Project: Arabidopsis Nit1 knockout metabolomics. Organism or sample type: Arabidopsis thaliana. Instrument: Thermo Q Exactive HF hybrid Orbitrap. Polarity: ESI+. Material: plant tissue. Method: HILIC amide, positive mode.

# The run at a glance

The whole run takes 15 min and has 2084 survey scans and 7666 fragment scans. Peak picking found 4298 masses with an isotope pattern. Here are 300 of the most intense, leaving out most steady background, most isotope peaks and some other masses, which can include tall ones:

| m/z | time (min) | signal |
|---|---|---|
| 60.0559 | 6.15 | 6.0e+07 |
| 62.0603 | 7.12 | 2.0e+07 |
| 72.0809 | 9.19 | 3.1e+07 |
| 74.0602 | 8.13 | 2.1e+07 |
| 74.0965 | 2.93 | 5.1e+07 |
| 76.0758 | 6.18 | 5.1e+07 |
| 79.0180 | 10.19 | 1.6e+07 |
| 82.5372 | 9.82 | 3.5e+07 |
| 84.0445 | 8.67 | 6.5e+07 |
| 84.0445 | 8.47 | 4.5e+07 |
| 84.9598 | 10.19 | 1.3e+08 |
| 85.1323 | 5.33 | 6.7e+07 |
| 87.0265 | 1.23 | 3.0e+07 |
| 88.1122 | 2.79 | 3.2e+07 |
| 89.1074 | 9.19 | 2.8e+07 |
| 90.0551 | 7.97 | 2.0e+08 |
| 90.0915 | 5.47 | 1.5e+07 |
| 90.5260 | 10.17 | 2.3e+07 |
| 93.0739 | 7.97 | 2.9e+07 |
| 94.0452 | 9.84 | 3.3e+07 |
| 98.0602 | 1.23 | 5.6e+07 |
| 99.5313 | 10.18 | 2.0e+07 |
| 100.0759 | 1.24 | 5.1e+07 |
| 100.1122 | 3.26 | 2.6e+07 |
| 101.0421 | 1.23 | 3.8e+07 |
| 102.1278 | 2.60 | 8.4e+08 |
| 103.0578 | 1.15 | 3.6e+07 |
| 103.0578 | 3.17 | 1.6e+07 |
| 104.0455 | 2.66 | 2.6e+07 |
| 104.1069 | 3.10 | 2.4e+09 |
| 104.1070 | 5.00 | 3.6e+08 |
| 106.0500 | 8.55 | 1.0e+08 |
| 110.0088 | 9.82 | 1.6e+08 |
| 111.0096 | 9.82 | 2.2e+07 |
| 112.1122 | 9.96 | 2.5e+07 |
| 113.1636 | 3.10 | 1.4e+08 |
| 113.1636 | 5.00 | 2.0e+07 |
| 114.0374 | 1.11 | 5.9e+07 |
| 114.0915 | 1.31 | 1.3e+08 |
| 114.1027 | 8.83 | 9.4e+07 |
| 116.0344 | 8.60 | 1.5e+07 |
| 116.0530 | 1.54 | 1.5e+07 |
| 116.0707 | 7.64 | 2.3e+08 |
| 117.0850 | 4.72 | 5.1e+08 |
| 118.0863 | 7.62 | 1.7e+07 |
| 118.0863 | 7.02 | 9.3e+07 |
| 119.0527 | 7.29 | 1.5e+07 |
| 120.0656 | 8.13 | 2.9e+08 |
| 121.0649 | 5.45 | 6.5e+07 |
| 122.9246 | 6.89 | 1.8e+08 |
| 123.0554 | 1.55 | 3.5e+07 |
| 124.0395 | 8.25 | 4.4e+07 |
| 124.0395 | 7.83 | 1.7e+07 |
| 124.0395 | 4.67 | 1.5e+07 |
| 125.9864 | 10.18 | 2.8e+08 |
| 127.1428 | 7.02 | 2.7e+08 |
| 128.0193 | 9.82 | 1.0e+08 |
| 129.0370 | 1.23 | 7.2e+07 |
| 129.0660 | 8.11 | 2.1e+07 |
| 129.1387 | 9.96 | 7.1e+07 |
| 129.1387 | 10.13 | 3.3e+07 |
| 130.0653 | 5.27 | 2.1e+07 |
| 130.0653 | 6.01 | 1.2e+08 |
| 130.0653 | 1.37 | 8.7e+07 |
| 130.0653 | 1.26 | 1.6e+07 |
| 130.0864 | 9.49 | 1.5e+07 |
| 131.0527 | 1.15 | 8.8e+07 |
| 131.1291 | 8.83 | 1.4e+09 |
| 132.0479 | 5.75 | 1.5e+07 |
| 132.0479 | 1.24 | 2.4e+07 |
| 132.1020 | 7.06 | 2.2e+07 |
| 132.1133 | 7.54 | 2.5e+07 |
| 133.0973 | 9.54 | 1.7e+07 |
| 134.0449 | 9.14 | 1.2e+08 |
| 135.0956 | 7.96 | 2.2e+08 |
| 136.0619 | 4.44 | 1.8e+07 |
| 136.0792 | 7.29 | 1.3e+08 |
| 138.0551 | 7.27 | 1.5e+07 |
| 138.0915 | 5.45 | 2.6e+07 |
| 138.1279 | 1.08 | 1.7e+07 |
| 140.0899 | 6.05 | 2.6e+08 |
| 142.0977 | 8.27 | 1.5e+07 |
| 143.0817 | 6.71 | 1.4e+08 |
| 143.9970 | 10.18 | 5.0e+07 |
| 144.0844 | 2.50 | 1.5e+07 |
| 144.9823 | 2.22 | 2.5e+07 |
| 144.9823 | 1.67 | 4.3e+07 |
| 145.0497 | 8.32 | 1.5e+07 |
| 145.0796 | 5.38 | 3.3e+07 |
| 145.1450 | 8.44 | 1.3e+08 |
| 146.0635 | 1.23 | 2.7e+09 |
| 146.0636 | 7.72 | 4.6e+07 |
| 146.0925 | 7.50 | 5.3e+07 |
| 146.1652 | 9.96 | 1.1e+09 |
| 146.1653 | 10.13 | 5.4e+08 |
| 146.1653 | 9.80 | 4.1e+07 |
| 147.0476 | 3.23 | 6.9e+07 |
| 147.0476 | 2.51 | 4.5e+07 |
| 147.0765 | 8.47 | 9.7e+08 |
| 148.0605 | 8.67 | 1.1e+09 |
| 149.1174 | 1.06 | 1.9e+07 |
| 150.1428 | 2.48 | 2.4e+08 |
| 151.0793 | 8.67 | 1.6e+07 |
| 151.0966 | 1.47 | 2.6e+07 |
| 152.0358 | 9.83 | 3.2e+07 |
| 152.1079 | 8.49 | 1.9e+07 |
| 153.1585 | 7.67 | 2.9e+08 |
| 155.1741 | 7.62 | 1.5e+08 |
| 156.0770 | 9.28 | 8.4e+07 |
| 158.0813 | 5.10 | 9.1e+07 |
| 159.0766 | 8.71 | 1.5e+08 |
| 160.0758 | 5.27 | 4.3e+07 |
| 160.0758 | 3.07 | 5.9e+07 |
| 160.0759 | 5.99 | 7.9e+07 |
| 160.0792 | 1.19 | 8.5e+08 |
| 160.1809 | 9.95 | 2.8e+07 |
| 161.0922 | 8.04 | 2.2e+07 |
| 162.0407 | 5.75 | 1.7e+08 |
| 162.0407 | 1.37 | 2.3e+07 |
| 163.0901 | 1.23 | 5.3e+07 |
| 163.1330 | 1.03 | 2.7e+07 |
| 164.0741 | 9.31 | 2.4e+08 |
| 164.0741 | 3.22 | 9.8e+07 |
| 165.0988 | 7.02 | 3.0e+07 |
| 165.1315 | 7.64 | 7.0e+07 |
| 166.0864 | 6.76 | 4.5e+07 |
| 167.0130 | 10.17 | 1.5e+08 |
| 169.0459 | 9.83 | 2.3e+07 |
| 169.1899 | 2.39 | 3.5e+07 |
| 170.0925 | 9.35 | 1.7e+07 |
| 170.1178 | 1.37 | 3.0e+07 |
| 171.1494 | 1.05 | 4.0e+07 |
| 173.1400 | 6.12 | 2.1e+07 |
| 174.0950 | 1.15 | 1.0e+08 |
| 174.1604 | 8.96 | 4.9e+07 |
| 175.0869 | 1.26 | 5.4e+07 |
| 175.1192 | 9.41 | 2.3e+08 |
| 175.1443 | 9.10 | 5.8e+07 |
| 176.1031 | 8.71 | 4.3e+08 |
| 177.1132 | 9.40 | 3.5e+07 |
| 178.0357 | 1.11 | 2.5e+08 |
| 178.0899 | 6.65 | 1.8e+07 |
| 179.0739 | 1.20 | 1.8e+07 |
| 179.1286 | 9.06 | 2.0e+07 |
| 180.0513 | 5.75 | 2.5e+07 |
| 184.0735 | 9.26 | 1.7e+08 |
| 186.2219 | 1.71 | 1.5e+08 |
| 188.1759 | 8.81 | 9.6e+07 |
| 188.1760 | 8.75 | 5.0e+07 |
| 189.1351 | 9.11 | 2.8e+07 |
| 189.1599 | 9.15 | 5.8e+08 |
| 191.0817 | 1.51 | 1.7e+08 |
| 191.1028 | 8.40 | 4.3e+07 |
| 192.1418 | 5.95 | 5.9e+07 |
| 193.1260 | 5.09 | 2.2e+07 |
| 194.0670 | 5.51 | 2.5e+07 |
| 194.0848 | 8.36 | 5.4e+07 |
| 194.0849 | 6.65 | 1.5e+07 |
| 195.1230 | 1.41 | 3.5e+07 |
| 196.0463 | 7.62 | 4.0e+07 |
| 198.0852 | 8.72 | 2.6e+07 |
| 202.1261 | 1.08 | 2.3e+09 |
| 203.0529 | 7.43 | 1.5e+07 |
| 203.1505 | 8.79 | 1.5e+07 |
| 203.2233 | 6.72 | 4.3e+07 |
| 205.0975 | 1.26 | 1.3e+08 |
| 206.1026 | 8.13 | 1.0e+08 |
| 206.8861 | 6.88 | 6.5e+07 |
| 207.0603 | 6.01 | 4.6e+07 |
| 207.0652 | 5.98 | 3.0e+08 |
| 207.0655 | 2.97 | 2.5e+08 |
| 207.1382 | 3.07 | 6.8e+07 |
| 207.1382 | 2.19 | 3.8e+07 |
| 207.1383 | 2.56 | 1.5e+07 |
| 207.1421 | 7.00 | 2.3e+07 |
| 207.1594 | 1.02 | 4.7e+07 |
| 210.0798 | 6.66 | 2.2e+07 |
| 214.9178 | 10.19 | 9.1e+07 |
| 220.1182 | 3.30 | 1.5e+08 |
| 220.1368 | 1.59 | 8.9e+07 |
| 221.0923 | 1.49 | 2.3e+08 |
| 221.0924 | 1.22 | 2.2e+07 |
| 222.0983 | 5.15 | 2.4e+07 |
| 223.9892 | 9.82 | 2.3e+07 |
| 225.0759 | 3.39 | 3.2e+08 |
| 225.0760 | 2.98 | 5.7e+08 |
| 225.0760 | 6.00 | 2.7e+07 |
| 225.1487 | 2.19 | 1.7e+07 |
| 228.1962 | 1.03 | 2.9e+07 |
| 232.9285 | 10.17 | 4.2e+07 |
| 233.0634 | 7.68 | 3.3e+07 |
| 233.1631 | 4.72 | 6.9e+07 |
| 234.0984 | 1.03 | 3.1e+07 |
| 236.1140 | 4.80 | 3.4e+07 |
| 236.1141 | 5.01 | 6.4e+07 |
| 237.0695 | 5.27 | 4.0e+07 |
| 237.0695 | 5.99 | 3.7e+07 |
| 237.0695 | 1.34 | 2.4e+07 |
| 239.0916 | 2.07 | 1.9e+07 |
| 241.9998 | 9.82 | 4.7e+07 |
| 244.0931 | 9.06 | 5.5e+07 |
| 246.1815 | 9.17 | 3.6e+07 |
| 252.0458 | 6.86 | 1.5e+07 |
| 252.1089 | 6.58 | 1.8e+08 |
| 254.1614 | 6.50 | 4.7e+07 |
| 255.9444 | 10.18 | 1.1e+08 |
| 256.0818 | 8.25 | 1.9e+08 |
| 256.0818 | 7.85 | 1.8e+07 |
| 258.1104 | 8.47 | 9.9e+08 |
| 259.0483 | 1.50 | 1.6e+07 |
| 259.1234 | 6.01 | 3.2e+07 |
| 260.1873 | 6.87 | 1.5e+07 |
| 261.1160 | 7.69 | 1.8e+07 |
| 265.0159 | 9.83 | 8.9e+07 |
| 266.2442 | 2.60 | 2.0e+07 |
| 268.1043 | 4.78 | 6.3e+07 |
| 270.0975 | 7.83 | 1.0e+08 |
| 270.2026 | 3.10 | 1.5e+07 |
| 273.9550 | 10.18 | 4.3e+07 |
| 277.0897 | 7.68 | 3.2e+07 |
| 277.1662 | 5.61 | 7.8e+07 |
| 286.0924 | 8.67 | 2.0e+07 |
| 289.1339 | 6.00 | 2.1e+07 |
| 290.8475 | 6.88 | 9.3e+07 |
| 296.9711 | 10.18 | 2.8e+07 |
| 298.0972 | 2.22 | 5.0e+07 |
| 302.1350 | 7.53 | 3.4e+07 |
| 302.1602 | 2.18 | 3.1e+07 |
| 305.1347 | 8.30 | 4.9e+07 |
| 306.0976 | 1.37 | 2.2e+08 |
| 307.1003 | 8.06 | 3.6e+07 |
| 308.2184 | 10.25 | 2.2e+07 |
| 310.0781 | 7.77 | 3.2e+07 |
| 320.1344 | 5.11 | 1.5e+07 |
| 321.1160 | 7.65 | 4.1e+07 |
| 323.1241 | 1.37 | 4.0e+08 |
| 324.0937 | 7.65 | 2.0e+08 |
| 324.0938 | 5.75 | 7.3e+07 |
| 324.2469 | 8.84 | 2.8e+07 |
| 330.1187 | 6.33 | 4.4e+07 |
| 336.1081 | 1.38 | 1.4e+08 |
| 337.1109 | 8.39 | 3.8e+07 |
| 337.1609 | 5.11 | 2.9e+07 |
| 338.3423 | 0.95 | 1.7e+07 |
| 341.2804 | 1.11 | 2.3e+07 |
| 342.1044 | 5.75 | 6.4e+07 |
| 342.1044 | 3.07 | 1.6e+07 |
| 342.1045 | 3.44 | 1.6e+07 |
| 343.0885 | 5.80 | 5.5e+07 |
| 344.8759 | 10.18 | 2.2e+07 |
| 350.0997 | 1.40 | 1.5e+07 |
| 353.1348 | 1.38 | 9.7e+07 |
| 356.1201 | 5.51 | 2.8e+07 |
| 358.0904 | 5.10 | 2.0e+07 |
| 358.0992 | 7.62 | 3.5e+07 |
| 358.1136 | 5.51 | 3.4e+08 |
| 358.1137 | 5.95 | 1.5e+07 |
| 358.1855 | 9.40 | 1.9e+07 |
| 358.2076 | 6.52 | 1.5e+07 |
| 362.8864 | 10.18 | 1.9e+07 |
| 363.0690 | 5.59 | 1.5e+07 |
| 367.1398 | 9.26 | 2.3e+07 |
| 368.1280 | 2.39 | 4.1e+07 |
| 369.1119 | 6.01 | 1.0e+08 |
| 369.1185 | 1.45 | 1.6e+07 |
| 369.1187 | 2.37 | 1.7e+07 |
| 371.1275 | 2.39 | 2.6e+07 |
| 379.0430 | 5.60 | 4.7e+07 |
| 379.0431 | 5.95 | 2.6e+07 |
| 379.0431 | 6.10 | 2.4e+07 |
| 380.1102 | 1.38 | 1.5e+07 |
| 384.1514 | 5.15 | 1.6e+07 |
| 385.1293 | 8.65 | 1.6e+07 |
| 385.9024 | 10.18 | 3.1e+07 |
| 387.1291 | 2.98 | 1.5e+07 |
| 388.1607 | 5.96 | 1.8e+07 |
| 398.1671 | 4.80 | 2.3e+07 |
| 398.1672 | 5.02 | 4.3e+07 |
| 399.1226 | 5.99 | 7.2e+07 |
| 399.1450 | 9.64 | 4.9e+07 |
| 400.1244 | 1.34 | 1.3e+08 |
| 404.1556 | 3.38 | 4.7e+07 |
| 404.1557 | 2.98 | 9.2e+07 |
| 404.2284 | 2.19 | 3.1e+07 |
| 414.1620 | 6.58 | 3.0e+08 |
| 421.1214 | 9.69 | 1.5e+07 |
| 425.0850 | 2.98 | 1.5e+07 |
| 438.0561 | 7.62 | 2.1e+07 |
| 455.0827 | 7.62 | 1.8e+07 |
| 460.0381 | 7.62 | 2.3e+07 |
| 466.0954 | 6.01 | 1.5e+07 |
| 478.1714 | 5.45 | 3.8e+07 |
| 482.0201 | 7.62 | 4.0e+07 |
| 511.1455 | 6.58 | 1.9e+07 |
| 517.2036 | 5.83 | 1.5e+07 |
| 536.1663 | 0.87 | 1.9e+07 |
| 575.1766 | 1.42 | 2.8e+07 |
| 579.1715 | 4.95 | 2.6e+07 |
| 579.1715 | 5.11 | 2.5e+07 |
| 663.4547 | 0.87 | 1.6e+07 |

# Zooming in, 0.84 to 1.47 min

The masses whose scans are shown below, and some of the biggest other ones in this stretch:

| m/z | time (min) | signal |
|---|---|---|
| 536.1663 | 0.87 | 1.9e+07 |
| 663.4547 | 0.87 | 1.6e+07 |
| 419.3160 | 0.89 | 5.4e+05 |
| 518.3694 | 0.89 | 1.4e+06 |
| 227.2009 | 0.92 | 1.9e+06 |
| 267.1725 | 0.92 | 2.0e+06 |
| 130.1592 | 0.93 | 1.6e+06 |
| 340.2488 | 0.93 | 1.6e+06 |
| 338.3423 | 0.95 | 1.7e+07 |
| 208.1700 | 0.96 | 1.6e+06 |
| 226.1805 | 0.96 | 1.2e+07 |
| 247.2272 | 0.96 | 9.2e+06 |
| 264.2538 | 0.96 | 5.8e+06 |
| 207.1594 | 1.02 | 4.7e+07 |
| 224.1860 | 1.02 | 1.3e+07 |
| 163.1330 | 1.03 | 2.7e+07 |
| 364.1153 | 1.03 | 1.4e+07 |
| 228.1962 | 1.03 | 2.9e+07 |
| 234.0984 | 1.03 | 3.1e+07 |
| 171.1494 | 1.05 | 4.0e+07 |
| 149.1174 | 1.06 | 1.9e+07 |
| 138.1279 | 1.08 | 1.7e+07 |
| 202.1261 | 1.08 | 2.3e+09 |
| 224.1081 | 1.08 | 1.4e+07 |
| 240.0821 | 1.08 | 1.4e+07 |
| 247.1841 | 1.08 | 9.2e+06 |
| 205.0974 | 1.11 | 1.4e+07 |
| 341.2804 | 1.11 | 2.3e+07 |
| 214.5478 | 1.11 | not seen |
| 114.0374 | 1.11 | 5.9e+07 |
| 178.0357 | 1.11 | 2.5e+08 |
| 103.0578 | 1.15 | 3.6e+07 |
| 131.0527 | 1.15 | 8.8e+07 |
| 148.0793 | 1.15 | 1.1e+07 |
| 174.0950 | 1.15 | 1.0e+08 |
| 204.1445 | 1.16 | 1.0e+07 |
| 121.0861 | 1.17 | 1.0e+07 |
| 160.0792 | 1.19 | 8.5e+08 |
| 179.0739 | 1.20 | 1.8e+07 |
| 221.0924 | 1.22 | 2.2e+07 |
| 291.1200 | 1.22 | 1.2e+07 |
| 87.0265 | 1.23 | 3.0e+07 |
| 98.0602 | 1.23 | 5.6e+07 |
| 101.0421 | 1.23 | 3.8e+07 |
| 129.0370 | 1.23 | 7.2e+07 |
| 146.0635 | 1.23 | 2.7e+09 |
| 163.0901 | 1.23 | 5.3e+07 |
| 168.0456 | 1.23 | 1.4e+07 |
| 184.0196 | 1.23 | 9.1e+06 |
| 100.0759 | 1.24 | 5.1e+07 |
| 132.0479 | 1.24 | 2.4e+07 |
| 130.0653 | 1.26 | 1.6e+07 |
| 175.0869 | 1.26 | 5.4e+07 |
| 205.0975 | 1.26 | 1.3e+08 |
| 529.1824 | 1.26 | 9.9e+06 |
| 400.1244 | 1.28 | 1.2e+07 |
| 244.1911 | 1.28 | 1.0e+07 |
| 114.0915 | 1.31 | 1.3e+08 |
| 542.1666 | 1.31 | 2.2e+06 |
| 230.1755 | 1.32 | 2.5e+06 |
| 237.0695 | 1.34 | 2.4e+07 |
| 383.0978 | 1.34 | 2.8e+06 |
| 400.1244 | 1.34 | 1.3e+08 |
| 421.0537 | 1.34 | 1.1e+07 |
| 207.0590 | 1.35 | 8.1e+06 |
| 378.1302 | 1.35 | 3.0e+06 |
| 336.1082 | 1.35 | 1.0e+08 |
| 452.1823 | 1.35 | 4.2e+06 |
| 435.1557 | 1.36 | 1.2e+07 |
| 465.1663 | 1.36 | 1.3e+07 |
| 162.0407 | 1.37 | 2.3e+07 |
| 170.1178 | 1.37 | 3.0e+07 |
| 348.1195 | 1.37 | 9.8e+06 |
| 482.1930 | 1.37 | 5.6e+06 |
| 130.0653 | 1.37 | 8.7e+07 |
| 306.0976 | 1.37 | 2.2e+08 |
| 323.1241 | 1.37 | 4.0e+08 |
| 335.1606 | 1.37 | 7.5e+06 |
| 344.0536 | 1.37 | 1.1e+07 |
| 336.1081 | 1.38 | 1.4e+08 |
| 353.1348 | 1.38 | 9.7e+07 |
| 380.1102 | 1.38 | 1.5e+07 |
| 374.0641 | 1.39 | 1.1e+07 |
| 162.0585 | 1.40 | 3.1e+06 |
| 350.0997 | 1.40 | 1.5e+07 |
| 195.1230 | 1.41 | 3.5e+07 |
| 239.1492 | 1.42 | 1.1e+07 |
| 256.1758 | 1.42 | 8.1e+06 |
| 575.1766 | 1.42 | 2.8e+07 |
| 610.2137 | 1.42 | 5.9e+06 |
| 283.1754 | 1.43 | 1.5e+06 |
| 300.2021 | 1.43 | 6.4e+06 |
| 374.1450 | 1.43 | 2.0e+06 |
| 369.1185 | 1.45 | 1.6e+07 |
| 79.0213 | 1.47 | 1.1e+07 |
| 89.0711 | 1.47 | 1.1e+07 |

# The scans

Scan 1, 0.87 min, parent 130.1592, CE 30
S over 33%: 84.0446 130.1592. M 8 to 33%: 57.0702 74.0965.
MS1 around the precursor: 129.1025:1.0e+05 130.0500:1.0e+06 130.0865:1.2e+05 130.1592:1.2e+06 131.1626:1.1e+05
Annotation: Composition C8H20N+; not identified further.

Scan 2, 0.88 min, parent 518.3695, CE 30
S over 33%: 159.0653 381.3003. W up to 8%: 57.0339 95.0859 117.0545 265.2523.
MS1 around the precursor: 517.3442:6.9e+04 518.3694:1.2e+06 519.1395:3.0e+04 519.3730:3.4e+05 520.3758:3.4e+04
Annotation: Composition C27H52NO8+; not identified further. Confidence 1.00.
Peak formulas, by exact mass: 57.0339 C3H5O+ | 95.0859 C7H11+ | 117.0545 C5H9O3+ | 159.0653 C7H11O4+ | 265.2523 C18H33O+ | 381.3003 C23H41O4+ loss of C4H11NO4

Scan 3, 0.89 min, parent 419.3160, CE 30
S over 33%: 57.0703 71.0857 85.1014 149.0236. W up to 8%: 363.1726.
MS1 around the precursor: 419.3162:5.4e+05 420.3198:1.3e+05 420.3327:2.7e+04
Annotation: Best formula C26H42O4 as [M+H]+; not identified further.
Peak formulas, by exact mass: 57.0703 C4H9+ | 71.0857 C5H11+ | 85.1014 C6H13+ | 149.0236 C8H5O3+

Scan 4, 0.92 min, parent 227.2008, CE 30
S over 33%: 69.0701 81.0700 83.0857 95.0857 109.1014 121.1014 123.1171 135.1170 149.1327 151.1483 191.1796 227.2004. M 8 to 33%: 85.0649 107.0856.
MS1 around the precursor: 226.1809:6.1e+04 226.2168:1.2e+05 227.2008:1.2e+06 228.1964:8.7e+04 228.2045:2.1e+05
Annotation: Likely formula C14H26O2 ([M+H]+, ion C14H27O2+). Confidence 0.95.
Peak formulas, by exact mass: 69.0701 C5H9+ loss of C9H18O2 | 81.0700 C6H9+ loss of C8H18O2 | 83.0857 C6H11+ loss of C8H16O2 | 85.0649 C5H9O+ loss of C9H18O | 95.0857 C7H11+ loss of C7H16O2 | 107.0856 C8H11+ | 109.1014 C8H13+ loss of C6H14O2 | 121.1014 C9H13+ | 123.1171 C9H15+ loss of C5H12O2 | 149.1327 C11H17+ | 151.1483 C11H19+ loss of C3H8O2 | 191.1796 C14H23+ loss of 2 H2O | 227.2004 C14H27O2+ precursor

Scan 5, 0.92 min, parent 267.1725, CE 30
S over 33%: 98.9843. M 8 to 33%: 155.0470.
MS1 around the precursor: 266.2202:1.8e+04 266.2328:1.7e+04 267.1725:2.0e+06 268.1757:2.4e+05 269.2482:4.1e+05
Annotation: Best structure, with high confidence: Tributyl phosphate, CCCCOP(=O)(OCCCC)OCCCC (C12H27O4P, [M+H]+). Confidence 0.92. Class: Organic phosphoric acids and derivatives.
Peak formulas, by exact mass: 98.9843 H4O4P+ loss of C12H24 | 155.0470 C4H12O4P+ loss of C8H16
Possible structures for C12H27O4P [M+H]+ (probability): Tributyl phosphate, CCCCOP(=O)(OCCCC)OCCCC, p=0.92 | not listed, p=0.08

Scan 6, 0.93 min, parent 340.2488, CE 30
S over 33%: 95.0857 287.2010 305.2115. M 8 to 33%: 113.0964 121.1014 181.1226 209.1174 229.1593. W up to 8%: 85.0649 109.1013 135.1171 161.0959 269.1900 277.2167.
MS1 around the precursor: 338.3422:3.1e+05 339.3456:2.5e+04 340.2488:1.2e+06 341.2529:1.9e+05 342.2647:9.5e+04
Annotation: Likely formula C19H30O4 ([M+NH4]+, ion C19H34NO4+). Confidence 0.98.
Peak formulas, by exact mass: 85.0649 C5H9O+ | 95.0857 C7H11+ | 109.1013 C8H13+ | 113.0964 C7H13O+ | 121.1014 C9H13+ | 135.1171 C10H15+ | 161.0959 C11H13O+ | 181.1226 C11H17O2+ loss of C8H17NO2 | 209.1174 C12H17O3+ loss of C7H17NO | 229.1593 C16H21O+ | 269.1900 C19H25O+ | 277.2167 C18H29O2+ loss of CH5NO2 | 287.2010 C19H27O2+ loss of 2 H2O + NH3 | 305.2115 C19H29O3+ loss of H2O + NH3

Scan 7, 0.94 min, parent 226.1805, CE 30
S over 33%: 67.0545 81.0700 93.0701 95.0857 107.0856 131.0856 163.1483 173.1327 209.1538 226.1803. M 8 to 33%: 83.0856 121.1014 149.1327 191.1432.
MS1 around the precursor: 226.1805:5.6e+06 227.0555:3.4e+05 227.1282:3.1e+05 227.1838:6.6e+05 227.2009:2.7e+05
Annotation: Composition C13H24NO2+; not identified further. Confidence 1.00.
Peak formulas, by exact mass: 67.0545 C5H7+ loss of C8H17NO2 | 81.0700 C6H9+ loss of C7H15NO2 | 83.0856 C6H11+ loss of C7H13NO2 | 93.0701 C7H9+ loss of C6H15NO2 | 95.0857 C7H11+ loss of C6H13NO2 | 107.0856 C8H11+ loss of C5H13NO2 | 121.1014 C9H13+ loss of C4H11NO2 | 131.0856 C10H11+ | 149.1327 C11H17+ loss of C2H7NO2 | 163.1483 C12H19+ loss of CH5NO2 | 173.1327 C13H17+ loss of 2 H2O + NH3 | 191.1432 C13H19O+ loss of H2O + NH3 | 209.1538 C13H21O2+ loss of NH3 | 226.1803 C13H24NO2+ precursor

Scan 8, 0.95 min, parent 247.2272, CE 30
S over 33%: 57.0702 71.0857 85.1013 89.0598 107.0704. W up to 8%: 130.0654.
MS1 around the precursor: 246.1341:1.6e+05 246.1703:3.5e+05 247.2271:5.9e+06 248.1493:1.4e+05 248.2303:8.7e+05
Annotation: Composition C14H31O3+; not identified further. Confidence 1.00. Class: Organooxygen compounds.
Peak formulas, by exact mass: 57.0702 C4H9+ loss of C10H22O3 | 71.0857 C5H11+ loss of C9H20O3 | 85.1013 C6H13+ loss of C8H18O3 | 107.0704 C4H11O3+ loss of C10H20

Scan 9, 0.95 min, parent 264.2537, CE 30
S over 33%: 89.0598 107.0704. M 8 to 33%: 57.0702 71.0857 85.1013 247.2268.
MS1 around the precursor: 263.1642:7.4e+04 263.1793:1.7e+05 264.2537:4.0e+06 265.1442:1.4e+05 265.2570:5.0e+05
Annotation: Likely formula C14H30O3 ([M+NH4]+, ion C14H34NO3+). Confidence 0.97.
Peak formulas, by exact mass: 57.0702 C4H9+ | 71.0857 C5H11+ | 85.1013 C6H13+ | 107.0704 C4H11O3+ loss of C10H23N | 247.2268 C14H31O3+ loss of NH3
Possible structures for C14H30O3 [M+NH4]+ (probability): 2-(2-decoxyethoxy)ethanol, CCCCCCCCCCOCCOCCO, p=0.24 | 2-[2-(8-methylnonoxy)ethoxy]ethanol, CC(C)CCCCCCCOCCOCCO, p=0.08 | 2-[2-(7-methylnonoxy)ethoxy]ethanol, CCC(C)CCCCCCOCCOCCO, p=0.04 | not listed, p=0.64

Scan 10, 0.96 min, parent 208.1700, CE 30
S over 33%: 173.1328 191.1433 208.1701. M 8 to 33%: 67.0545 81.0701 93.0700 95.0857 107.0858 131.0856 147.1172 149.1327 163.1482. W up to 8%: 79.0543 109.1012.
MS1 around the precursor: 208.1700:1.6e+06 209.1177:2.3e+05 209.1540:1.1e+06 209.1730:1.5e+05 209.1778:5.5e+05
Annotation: Composition C13H22NO+; not identified further. Confidence 0.99.
Peak formulas, by exact mass: 67.0545 C5H7+ loss of C8H15NO | 79.0543 C6H7+ loss of C7H15NO | 81.0701 C6H9+ loss of C7H13NO | 93.0700 C7H9+ loss of C6H13NO | 95.0857 C7H11+ loss of C6H11NO | 107.0858 C8H11+ loss of C5H11NO | 109.1012 C8H13+ loss of C5H9NO | 131.0856 C10H11+ | 147.1172 C11H15+ loss of C2H7NO | 149.1327 C11H17+ loss of C2H5NO | 163.1482 C12H19+ loss of CH3NO | 173.1328 C13H17+ loss of H2O + NH3 | 191.1433 C13H19O+ loss of NH3 | 208.1701 C13H22NO+ precursor

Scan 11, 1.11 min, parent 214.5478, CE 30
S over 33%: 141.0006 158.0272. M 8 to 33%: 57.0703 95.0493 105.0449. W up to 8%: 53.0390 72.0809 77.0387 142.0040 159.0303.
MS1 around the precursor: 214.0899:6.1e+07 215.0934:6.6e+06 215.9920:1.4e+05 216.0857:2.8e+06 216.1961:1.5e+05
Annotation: No formula scored well. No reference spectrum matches.

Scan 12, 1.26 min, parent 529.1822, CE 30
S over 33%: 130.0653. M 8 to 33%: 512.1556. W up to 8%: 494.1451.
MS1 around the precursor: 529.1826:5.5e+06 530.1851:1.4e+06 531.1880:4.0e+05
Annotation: Ion formula probably C26H29N2O10+. Confidence 0.65.
Peak formulas, by exact mass: 130.0653 C9H8N+ | 494.1451 C26H24NO9+ loss of H2O + NH3 | 512.1556 C26H26NO10+ loss of NH3

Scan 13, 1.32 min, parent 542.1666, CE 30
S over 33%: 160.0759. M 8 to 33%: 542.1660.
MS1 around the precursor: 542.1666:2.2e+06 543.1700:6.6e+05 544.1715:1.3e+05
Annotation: Ion C27H28NO11+; neutral C27H27NO11, RDBE 15; structure open.
Peak formulas, by exact mass: 160.0759 C10H10NO+ | 542.1660 C27H28NO11+ precursor

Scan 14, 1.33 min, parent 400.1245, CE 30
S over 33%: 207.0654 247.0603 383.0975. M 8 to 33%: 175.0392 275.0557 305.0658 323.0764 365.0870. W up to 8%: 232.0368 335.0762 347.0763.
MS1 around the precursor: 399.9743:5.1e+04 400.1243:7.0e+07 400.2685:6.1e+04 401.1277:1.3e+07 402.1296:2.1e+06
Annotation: Likely formula C17H18O10 ([M+NH4]+, ion C17H22NO10+). Confidence 0.93.
Peak formulas, by exact mass: 175.0392 C10H7O3+ | 207.0654 C11H11O4+ loss of C6H11NO6 | 247.0603 C13H11O5+ loss of C4H11NO5 | 275.0557 C14H11O6+ | 305.0658 C15H13O7+ | 323.0764 C15H15O8+ loss of C2H7NO2 | 335.0762 C16H15O8+ | 347.0763 C17H15O8+ loss of 2 H2O + NH3 | 365.0870 C17H17O9+ loss of H2O + NH3 | 383.0975 C17H19O10+ loss of NH3

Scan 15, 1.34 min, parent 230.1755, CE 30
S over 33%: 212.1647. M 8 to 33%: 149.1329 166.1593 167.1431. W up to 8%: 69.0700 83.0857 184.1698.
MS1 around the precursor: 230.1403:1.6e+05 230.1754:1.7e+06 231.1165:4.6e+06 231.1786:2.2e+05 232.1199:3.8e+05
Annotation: Likely formula C12H23NO3 ([M+H]+, ion C12H24NO3+). Confidence 0.98. Class: Fatty Acyls.
Peak formulas, by exact mass: 69.0700 C5H9+ loss of C7H15NO3 | 83.0857 C6H11+ loss of C6H13NO3 | 149.1329 C11H17+ | 166.1593 C11H20N+ loss of CH2O2 + H2O | 167.1431 C11H19O+ loss of CH5NO2 | 184.1698 C11H22NO+ loss of CH2O2 | 212.1647 C12H22NO2+ loss of H2O
Possible structures for C12H23NO3 [M+H]+ (probability): 12-amino-12-oxododecanoic acid, NC(=O)CCCCCCCCCCC(=O)O (in silico), p=0.21 | not listed, p=0.79

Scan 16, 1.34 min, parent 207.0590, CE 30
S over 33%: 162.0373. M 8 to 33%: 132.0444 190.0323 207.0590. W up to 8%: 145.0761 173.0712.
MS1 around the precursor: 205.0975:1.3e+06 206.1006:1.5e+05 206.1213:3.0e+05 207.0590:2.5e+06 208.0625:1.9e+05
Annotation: Likely formula C10H10N2OS ([M+H]+, ion C10H11N2OS+). Confidence 0.93.
Peak formulas, by exact mass: 132.0444 C8H6NO+ loss of C2H5NS | 145.0761 C9H9N2+ loss of CH2OS | 162.0373 C9H8NS+ loss of CH3NO | 173.0712 C10H9N2O+ loss of H2S | 190.0323 C10H8NOS+ loss of NH3 | 207.0590 C10H11N2OS+ precursor

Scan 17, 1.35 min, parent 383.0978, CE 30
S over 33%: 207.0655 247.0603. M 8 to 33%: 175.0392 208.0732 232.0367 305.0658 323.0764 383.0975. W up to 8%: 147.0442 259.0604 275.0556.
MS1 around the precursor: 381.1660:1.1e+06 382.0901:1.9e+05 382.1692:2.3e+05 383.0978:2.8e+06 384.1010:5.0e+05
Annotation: Comes out with scan 14, and the two masses fit one molecule, C17H18O10, as [M+NH4]+ there and [M+H]+ here. So this ion is probably C17H19O10+.
Peak formulas, by exact mass: 147.0442 C9H7O2+ | 175.0392 C10H7O3+ | 207.0655 C11H11O4+ loss of C6H8O6 | 247.0603 C13H11O5+ loss of C4H8O5 | 259.0604 C14H11O5+ loss of C3H8O5 | 275.0556 C14H11O6+ loss of C3H8O4 | 305.0658 C15H13O7+ loss of C2H6O3 | 323.0764 C15H15O8+ loss of C2H4O2 | 383.0975 C17H19O10+ precursor

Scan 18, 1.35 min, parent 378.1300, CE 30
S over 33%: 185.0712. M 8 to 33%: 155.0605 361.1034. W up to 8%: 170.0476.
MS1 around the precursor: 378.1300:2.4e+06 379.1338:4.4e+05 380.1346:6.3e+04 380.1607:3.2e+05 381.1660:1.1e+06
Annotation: Composition C17H20N3O7+; not identified further. Confidence 0.99.
Peak formulas, by exact mass: 155.0605 C10H7N2+ | 185.0712 C11H9N2O+ loss of C6H11NO6 | 361.1034 C17H17N2O7+ loss of NH3

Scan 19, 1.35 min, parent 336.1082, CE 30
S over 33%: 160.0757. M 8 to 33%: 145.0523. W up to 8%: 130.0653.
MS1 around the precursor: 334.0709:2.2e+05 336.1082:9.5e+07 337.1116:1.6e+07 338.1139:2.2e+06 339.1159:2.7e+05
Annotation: Composition C16H18NO7+; not identified further. Confidence 1.00.
Peak formulas, by exact mass: 130.0653 C9H8N+ | 160.0757 C10H10NO+ loss of C6H8O6

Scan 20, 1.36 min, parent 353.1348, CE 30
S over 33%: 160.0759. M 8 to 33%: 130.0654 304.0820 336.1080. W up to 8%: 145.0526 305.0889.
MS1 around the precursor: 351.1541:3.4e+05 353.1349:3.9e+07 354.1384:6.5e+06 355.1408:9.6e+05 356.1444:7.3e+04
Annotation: Composition C16H21N2O7+; not identified further. Confidence 1.00.
Peak formulas, by exact mass: 130.0654 C9H8N+ | 160.0759 C10H10NO+ loss of C6H11NO6 | 304.0820 C15H14NO6+ | 336.1080 C16H18NO7+ loss of NH3

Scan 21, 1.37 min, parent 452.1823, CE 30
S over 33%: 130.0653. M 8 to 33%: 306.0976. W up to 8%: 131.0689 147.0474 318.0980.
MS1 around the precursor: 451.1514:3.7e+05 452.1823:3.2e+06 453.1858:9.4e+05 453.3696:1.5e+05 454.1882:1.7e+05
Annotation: Ion formula probably C24H26N3O6+. Confidence 0.69.
Peak formulas, by exact mass: 130.0653 C9H8N+ | 306.0976 C15H16NO6+ loss of C9H10N2 | 318.0980 C16H16NO6+ loss of C8H10N2

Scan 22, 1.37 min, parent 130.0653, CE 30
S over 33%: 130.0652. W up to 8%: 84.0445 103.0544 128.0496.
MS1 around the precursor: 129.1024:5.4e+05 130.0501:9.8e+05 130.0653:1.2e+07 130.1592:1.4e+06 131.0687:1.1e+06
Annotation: Comes out with scan 20, which has this ion among its fragments, so it may be a piece broken off in the ion source. Without that clue: Composition C9H8N+; not identified further. Confidence 1.00.
Peak formulas, by exact mass: 103.0544 C8H7+ loss of HCN | 130.0652 C9H8N+ precursor

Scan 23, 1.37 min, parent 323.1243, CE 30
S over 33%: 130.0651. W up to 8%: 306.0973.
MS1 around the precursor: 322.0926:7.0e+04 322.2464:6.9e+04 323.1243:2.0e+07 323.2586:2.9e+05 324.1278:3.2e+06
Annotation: Composition C15H19N2O6+; not identified further. Confidence 0.99.
Peak formulas, by exact mass: 130.0651 C9H8N+ loss of C6H11NO6 | 306.0973 C15H16NO6+ loss of NH3
Possible structures for C15H15NO6 [M+NH4]+ (probability): O=C1OC2C(O)COC2(O)C1(O)Cc1c[nH]c2ccccc12, p=0.18 | O=C1OC2C(O)COC2(OCc2c[nH]c3ccccc23)C1O, p=0.06 | not listed, p=0.76

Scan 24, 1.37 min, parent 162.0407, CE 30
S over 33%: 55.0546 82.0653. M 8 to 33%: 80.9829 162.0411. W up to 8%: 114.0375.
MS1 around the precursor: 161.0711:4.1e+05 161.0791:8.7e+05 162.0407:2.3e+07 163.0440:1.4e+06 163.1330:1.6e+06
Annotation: Likely formula C6H11NS2 ([M+H]+, ion C6H12NS2+). Confidence 0.97.
Peak formulas, by exact mass: 55.0546 C4H7+ loss of C2H5NS2 | 80.9829 CH5S2+ loss of C5H7N | 82.0653 C5H8N+ loss of CH4S2 | 114.0375 C5H8NS+ loss of CH4S | 162.0411 C6H12NS2+ precursor
Possible structures for C6H11NS2 [M+H]+ (probability): 5-(methyldisulfanyl)pentanenitrile, CSSCCCCC#N, p=0.12 | 2-(methyldisulfanyl)-2,3,4,5-tetrahydropyridine, CSSC1CCCC=N1, p=0.04 | CSSC(C)CCC#N (in silico), p=0.03 | not listed, p=0.81

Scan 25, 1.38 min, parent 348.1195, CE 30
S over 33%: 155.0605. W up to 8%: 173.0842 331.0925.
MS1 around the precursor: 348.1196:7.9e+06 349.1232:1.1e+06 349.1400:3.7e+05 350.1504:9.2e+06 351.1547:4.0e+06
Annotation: Ion formula probably C16H18N3O6+. Confidence 0.68.
Peak formulas, by exact mass: 155.0605 C10H7N2+ loss of C6H11NO6 | 331.0925 C16H15N2O6+ loss of NH3

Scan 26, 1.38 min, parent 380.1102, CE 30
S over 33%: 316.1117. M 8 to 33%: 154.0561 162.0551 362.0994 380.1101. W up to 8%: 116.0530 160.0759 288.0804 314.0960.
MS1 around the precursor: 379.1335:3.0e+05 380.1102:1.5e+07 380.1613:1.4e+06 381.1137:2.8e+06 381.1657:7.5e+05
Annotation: Likely formula C17H21N3O3S2 ([M+H]+, ion C17H22N3O3S2+). Confidence 0.83.
Peak formulas, by exact mass: 116.0530 C5H10NS+ | 154.0561 C7H10N2S+• | 160.0759 C10H10NO+ | 162.0551 C9H8NO2+ | 288.0804 C14H14N3O2S+ loss of C3H8OS | 314.0960 C16H16N3O2S+ | 316.1117 C16H18N3O2S+ loss of CH4OS | 362.0994 C17H20N3O2S2+ loss of H2O | 380.1101 C17H22N3O3S2+ precursor

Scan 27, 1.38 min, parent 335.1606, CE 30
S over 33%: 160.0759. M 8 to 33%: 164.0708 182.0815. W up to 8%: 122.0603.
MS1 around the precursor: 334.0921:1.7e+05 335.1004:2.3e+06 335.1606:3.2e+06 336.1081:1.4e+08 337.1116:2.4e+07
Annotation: Ion formula probably C17H23N2O5+. Confidence 0.84.
Peak formulas, by exact mass: 122.0603 C7H8NO+ | 160.0759 C10H10NO+ loss of C7H13NO4 | 164.0708 C9H10NO2+ loss of C8H13NO3 | 182.0815 C9H12NO3+ loss of C8H11NO2

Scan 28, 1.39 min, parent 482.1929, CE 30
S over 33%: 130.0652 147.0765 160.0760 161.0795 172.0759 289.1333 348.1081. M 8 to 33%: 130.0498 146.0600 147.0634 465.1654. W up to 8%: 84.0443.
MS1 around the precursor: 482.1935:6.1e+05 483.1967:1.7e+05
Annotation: Likely formula C25H24N2O7 ([M+NH4]+, ion C25H28N3O7+). Confidence 0.96.
Peak formulas, by exact mass: 84.0443 C4H6NO+ | 130.0498 C5H8NO3+ | 130.0652 C9H8N+ | 146.0600 C9H8NO+ | 147.0765 C5H11N2O3+ | 160.0760 C10H10NO+ | 172.0759 C11H10NO+ | 289.1333 C19H17N2O+ loss of C6H11NO6 | 348.1081 C17H18NO7+ loss of C8H10N2 | 465.1654 C25H25N2O7+ loss of NH3

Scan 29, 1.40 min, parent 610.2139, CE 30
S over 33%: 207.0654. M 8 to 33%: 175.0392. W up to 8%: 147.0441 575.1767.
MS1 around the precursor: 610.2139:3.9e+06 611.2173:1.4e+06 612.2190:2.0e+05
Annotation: [M+NH4]+ of C28H32O14: Disinapoyl Hexoside, COc1cc(C=CC(=O)OC2OC(CO)C(O)C(O)C2OC(=O)C=Cc2cc(OC)c(O)c(OC)c2)cc(OC)c1O, or an isomer much like it. Confidence 0.96. Class: Cinnamic acids and derivatives.
Peak formulas, by exact mass: 147.0441 C9H7O2+ | 175.0392 C10H7O3+ | 207.0654 C11H11O4+ | 575.1767 C28H31O13+ loss of H2O + NH3
Possible structures for C28H32O14 [M+NH4]+ (probability): Disinapoyl Hexoside, COc1cc(C=CC(=O)OC2OC(CO)C(O)C(O)C2OC(=O)C=Cc2cc(OC)c(O)c(OC)c2)cc(OC)c1O, p=0.25 | COc1cc(C=CC(=O)OC2OC(CO)C(O)C(OC(=O)C=Cc3cc(OC)c(O)c(OC)c3)C2O)cc(OC)c1O, p=0.17 | COc1cc(C=CC(=O)OCC2OC(O)C(O)C(OC(=O)C=Cc3cc(OC)c(O)c(OC)c3)C2O)cc(OC)c1O (in silico), p=0.04 | COc1cc(C=CC(=O)OCC2OC(OC(=O)C=Cc3cc(OC)c(O)c(OC)c3)C(O)C(O)C2O)cc(OC)c1O, p=0.03 | not listed, p=0.51

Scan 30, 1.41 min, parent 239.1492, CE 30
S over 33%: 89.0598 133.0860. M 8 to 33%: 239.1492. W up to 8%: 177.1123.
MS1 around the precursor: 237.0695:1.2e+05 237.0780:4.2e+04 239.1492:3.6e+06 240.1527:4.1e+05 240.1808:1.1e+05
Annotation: Composition C10H23O6+; not identified further. Confidence 1.00. Class: Organooxygen compounds.
Peak formulas, by exact mass: 89.0598 C4H9O2+ loss of C6H14O4 | 133.0860 C6H13O3+ loss of C4H10O3 | 177.1123 C8H17O4+ loss of C2H6O2 | 239.1492 C10H23O6+ precursor

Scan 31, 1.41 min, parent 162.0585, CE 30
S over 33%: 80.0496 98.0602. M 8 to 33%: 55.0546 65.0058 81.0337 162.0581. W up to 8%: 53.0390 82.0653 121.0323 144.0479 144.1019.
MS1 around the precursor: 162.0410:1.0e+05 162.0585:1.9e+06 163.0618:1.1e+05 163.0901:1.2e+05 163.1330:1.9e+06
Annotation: Composition C6H12NO2S+; not identified further. Confidence 1.00. Class: Sulfoxides.
Peak formulas, by exact mass: 53.0390 C4H5+ loss of C2H7NO2S | 55.0546 C4H7+ loss of C2H5NO2S | 65.0058 CH5OS+ loss of C5H7NO | 80.0496 C5H6N+ | 81.0337 C5H5O+ | 82.0653 C5H8N+ loss of CH4O2S | 98.0602 C5H8NO+ loss of CH4OS | 121.0323 C4H9O2S+ loss of C2H3N | 144.0479 C6H10NOS+ loss of H2O | 162.0581 C6H12NO2S+ precursor

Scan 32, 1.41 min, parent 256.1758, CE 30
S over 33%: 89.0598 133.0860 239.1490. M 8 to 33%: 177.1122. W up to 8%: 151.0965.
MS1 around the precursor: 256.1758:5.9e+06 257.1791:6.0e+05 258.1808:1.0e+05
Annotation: Best structure, with high confidence: pentaethylene glycol, OCCOCCOCCOCCOCCO (C10H22O6, [M+NH4]+). Confidence 0.91. Class: Organooxygen compounds.
Peak formulas, by exact mass: 89.0598 C4H9O2+ (piece *CCOCCO) | 133.0860 C6H13O3+ (piece *CCOCCOCCO) | 151.0965 C6H15O4+ (piece *OCCOCCOCCO) | 177.1122 C8H17O4+ (piece *CCOCCOCCOCCO) | 239.1490 C10H23O6+ loss of NH3
Possible structures for C10H22O6 [M+NH4]+ (probability): pentaethylene glycol, OCCOCCOCCOCCOCCO, p=0.91 | not listed, p=0.09

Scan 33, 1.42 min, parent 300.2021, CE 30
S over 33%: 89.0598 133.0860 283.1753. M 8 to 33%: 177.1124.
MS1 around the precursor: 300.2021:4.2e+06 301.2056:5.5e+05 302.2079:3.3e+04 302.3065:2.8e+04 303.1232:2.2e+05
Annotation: Best structure, with high confidence: Hexaethylene glycol, OCCOCCOCCOCCOCCOCCO (C12H26O7, [M+NH4]+). Confidence 0.95. Class: Organooxygen compounds.
Peak formulas, by exact mass: 89.0598 C4H9O2+ (piece *CCOCCO) | 133.0860 C6H13O3+ (piece *CCOCCOCCO) | 283.1753 C12H27O7+ loss of NH3
Possible structures for C12H26O7 [M+NH4]+ (probability): Hexaethylene glycol, OCCOCCOCCOCCOCCOCCO, p=0.95 | not listed, p=0.05

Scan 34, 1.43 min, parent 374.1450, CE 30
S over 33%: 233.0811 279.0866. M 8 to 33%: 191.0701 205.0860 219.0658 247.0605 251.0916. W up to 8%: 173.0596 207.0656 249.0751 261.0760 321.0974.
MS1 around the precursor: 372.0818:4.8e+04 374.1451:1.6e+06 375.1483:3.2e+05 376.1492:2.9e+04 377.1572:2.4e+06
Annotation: Likely formula C16H20O9 ([M+NH4]+, ion C16H24NO9+). Confidence 0.97.
Peak formulas, by exact mass: 173.0596 C11H9O2+ | 191.0701 C11H11O3+ loss of C5H13NO6 | 205.0860 C12H13O3+ loss of C4H11NO6 | 207.0656 C11H11O4+ loss of C5H13NO5 | 233.0811 C13H13O4+ | 247.0605 C13H11O5+ | 249.0751 C13H13O5+ | 251.0916 C13H15O5+ loss of C3H9NO4 | 261.0760 C14H13O5+ | 279.0866 C14H15O6+ | 321.0974 C16H17O7+ loss of 2 H2O + NH3

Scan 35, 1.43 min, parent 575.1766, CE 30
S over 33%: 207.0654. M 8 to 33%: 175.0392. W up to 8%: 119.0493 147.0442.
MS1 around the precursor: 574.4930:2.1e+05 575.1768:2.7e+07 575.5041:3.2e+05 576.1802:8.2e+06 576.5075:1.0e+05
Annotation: Appears at about the same time as scan 29, and the two masses fit one molecule, C28H32O14, as [M+NH4]+ there and [M+H-H2O]+ here. That would make the ion C28H31O13+.
Peak formulas, by exact mass: 119.0493 C8H7O+ | 147.0442 C9H7O2+ | 175.0392 C10H7O3+ | 207.0654 C11H11O4+

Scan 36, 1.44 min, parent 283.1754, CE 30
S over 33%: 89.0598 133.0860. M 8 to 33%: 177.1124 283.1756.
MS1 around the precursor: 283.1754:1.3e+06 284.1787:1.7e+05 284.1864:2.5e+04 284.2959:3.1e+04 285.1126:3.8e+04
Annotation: Elutes with scan 33, and together they fit one molecule, C12H26O7, as [M+NH4]+ there and [M+H]+ here. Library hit: Hexaethylene glycol; C12H26O7; [M+H]+; O(CCO)CCOCCOCCOCCOCCO. Class: Organic oxygen compounds > Organooxygen compounds.
Peak formulas, by exact mass: 89.0598 C4H9O2+ (piece *CCOCCO) | 133.0860 C6H13O3+ (piece *CCOCCOCCO) | 177.1124 C8H17O4+ (piece *CCOCCOCCOCCO) | 283.1756 C12H27O7+ precursor

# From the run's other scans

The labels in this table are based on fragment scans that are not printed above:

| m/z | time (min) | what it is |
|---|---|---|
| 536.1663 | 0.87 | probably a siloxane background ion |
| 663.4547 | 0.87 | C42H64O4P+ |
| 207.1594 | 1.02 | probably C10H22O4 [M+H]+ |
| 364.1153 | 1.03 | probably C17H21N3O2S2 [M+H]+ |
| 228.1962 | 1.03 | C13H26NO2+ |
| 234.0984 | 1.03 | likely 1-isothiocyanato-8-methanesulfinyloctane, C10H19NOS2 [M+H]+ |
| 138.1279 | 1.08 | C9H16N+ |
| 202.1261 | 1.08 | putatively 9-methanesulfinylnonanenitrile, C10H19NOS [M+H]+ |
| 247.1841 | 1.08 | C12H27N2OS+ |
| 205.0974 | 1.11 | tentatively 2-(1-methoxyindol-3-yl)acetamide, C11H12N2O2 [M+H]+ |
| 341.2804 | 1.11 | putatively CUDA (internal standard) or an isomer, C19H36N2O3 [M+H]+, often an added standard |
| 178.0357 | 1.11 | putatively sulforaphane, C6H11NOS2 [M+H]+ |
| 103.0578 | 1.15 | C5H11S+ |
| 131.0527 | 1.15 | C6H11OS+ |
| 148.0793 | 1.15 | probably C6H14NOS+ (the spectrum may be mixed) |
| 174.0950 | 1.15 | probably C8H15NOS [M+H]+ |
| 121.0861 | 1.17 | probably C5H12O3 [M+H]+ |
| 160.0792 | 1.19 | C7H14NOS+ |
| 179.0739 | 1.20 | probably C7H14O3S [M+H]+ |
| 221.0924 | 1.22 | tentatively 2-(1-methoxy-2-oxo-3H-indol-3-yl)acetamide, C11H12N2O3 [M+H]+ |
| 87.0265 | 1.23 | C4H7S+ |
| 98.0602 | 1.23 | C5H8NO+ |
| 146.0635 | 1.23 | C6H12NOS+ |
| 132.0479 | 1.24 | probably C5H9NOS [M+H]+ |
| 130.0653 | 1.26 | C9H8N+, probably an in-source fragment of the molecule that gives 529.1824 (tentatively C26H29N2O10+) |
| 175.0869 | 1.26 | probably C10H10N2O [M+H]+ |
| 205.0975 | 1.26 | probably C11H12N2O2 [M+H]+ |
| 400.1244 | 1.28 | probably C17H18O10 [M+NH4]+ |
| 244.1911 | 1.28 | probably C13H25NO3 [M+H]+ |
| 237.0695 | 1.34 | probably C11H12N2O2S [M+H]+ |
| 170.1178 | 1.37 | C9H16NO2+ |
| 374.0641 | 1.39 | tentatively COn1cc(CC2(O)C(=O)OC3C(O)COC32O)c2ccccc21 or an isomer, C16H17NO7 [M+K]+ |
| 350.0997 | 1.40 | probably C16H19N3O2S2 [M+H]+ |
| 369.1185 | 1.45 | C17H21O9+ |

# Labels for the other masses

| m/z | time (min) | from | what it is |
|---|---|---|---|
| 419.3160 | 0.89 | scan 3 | probably C26H42O4 [M+H]+ |
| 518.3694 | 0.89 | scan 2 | C27H52NO8+ |
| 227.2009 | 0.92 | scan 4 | probably C14H26O2 [M+H]+ |
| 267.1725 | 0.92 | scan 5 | Tributyl phosphate, C12H27O4P [M+H]+, usually a lab contaminant |
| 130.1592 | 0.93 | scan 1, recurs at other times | probably C8H20N+ (perhaps background, or a peak's tail) |
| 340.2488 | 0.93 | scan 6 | probably C19H30O4 [M+NH4]+ |
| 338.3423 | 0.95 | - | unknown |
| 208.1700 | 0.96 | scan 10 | C13H22NO+ |
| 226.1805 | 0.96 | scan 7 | C13H24NO2+ |
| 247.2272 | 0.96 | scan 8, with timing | probably [M+H]+ of the molecule that gives 264.2538 (C14H30O3) |
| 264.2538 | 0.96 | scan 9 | probably C14H30O3 [M+NH4]+ |
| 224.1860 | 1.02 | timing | probably [M+NH4]+ of the molecule that gives 207.1594 (C10H22O4) |
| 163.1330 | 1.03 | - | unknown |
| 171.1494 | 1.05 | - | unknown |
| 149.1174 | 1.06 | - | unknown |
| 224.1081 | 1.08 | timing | probably [M+Na]+ of the molecule that gives 202.1261 (putatively 9-methanesulfinylnonanenitrile) |
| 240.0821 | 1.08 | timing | probably [M+K]+ of the molecule that gives 202.1261 (putatively 9-methanesulfinylnonanenitrile) |
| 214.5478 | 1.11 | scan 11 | unknown |
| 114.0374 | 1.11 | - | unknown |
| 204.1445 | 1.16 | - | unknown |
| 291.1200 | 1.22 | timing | probably [2M+H]+ of the molecule that gives 146.0635 (C6H11NOS) |
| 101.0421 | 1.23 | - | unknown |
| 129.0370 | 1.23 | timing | probably [M+H-NH3]+ of the molecule that gives 146.0635 (C6H11NOS) |
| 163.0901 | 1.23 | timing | probably [M+NH4]+ of the molecule that gives 146.0635 (C6H11NOS) |
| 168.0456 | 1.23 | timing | probably [M+Na]+ of the molecule that gives 146.0635 (C6H11NOS) |
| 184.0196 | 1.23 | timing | probably [M+K]+ of the molecule that gives 146.0635 (C6H11NOS) |
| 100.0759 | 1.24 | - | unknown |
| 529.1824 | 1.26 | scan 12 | tentatively C26H29N2O10+ |
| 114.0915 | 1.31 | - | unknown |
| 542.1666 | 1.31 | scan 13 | C27H28NO11+ |
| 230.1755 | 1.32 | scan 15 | probably C12H23NO3 [M+H]+ |
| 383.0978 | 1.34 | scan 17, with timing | probably [M+H]+ of the molecule that gives 400.1244 (C17H18O10) |
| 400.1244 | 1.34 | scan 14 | probably C17H18O10 [M+NH4]+ |
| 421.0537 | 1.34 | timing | probably [M+K]+ of the molecule that gives 400.1244 (C17H18O10) |
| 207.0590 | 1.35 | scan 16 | probably C10H10N2OS [M+H]+ |
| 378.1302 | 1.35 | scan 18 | C17H20N3O7+ |
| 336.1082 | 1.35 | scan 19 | C16H18NO7+ |
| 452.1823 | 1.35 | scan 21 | tentatively C24H26N3O6+ |
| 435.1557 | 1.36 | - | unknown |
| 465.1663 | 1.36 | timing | probably [M+H]+ of the molecule that gives 482.1930 (C25H24N2O7) |
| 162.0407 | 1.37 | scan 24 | probably C6H11NS2 [M+H]+ |
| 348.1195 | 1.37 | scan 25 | tentatively C16H18N3O6+ |
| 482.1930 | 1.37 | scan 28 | probably C25H24N2O7 [M+NH4]+ |
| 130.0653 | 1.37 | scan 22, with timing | C9H8N+, probably an in-source fragment of the molecule that gives 323.1241 (C15H15NO6) |
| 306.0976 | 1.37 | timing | probably [M+H]+ of the molecule that gives 323.1241 (C15H15NO6) |
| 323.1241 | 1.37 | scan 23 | C15H19N2O6+, which with 306.0976, 344.0536 and 130.0653 fits [M+NH4]+ of C15H15NO6 |
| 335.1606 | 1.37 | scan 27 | tentatively C17H23N2O5+ |
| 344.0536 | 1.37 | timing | probably [M+K]+ of the molecule that gives 323.1241 (C15H15NO6) |
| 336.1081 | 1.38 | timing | probably [M+H]+ of the molecule that gives 374.0641 (tentatively COn1cc(CC2(O)C(=O)OC3C(O)COC32O)c2ccccc21 or an isomer) |
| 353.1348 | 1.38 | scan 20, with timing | probably [M+NH4]+ of the molecule that gives 374.0641 (tentatively COn1cc(CC2(O)C(=O)OC3C(O)COC32O)c2ccccc21 or an isomer) |
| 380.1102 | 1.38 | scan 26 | probably C17H21N3O3S2 [M+H]+ |
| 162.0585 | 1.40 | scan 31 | C6H12NO2S+ |
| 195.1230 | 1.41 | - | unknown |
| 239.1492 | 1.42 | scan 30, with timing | probably [M+H]+ of the molecule that gives 256.1758 (pentaethylene glycol), usually a lab contaminant |
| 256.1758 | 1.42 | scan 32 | pentaethylene glycol, C10H22O6 [M+NH4]+, usually a lab contaminant |
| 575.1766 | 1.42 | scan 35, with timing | probably [M+H-H2O]+ of the molecule that gives 610.2137 (Disinapoyl Hexoside or an isomer) |
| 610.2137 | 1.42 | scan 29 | Disinapoyl Hexoside or an isomer, C28H32O14 [M+NH4]+ |
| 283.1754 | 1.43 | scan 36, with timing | probably [M+H]+ of the molecule that gives 300.2021 (Hexaethylene glycol), usually a lab contaminant |
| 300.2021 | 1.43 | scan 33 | Hexaethylene glycol, C12H26O7 [M+NH4]+, usually a lab contaminant |
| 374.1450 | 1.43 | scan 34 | probably C16H20O9 [M+NH4]+ |
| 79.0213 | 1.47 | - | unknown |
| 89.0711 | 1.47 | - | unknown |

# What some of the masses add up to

- At 0.96 min, 2 masses probably come from one molecule, C14H30O3: 264.2538 [M+NH4]+ and 247.2272 [M+H]+.
- At 1.02 min, 2 masses probably come from one molecule, C10H22O4: 207.1594 [M+H]+ and 224.1860 [M+NH4]+.
- At 1.08 min, 3 masses probably come from one molecule, putatively 9-methanesulfinylnonanenitrile (C10H19NOS): 202.1261 [M+H]+, 224.1081 [M+Na]+ and 240.0821 [M+K]+.
- At 1.23 min, 6 masses probably come from one molecule, C6H11NOS: 146.0635 [M+H]+, 168.0456 [M+Na]+, 163.0901 [M+NH4]+, 184.0196 [M+K]+, 291.1200 [2M+H]+ and 129.0370 [M+H-NH3]+.
- At 1.34 min, 3 masses probably come from one molecule, C17H18O10: 400.1244 [M+NH4]+, 383.0978 [M+H]+ and 421.0537 [M+K]+.
- At 1.37 min, 2 masses probably come from one molecule, C25H24N2O7: 482.1930 [M+NH4]+ and 465.1663 [M+H]+.
- At 1.37 min, 4 masses probably come from one molecule, C15H15NO6: 323.1241 [M+NH4]+, 306.0976 [M+H]+, 344.0536 [M+K]+ and 130.0653 fragment.
- At 1.39 min, 3 masses probably come from one molecule, tentatively COn1cc(CC2(O)C(=O)OC3C(O)COC32O)c2ccccc21 or an isomer (C16H17NO7): 374.0641 [M+K]+, 336.1081 [M+H]+ and 353.1348 [M+NH4]+.
- At 1.42 min, 2 masses probably come from one molecule, pentaethylene glycol (C10H22O6), usually a lab contaminant: 256.1758 [M+NH4]+ and 239.1492 [M+H]+.
- At 1.42 min, 2 masses probably come from one molecule, Disinapoyl Hexoside or an isomer (C28H32O14): 610.2137 [M+NH4]+ and 575.1766 [M+H-H2O]+.
- At 1.43 min, 2 masses probably come from one molecule, Hexaethylene glycol (C12H26O7), usually a lab contaminant: 300.2021 [M+NH4]+ and 283.1754 [M+H]+.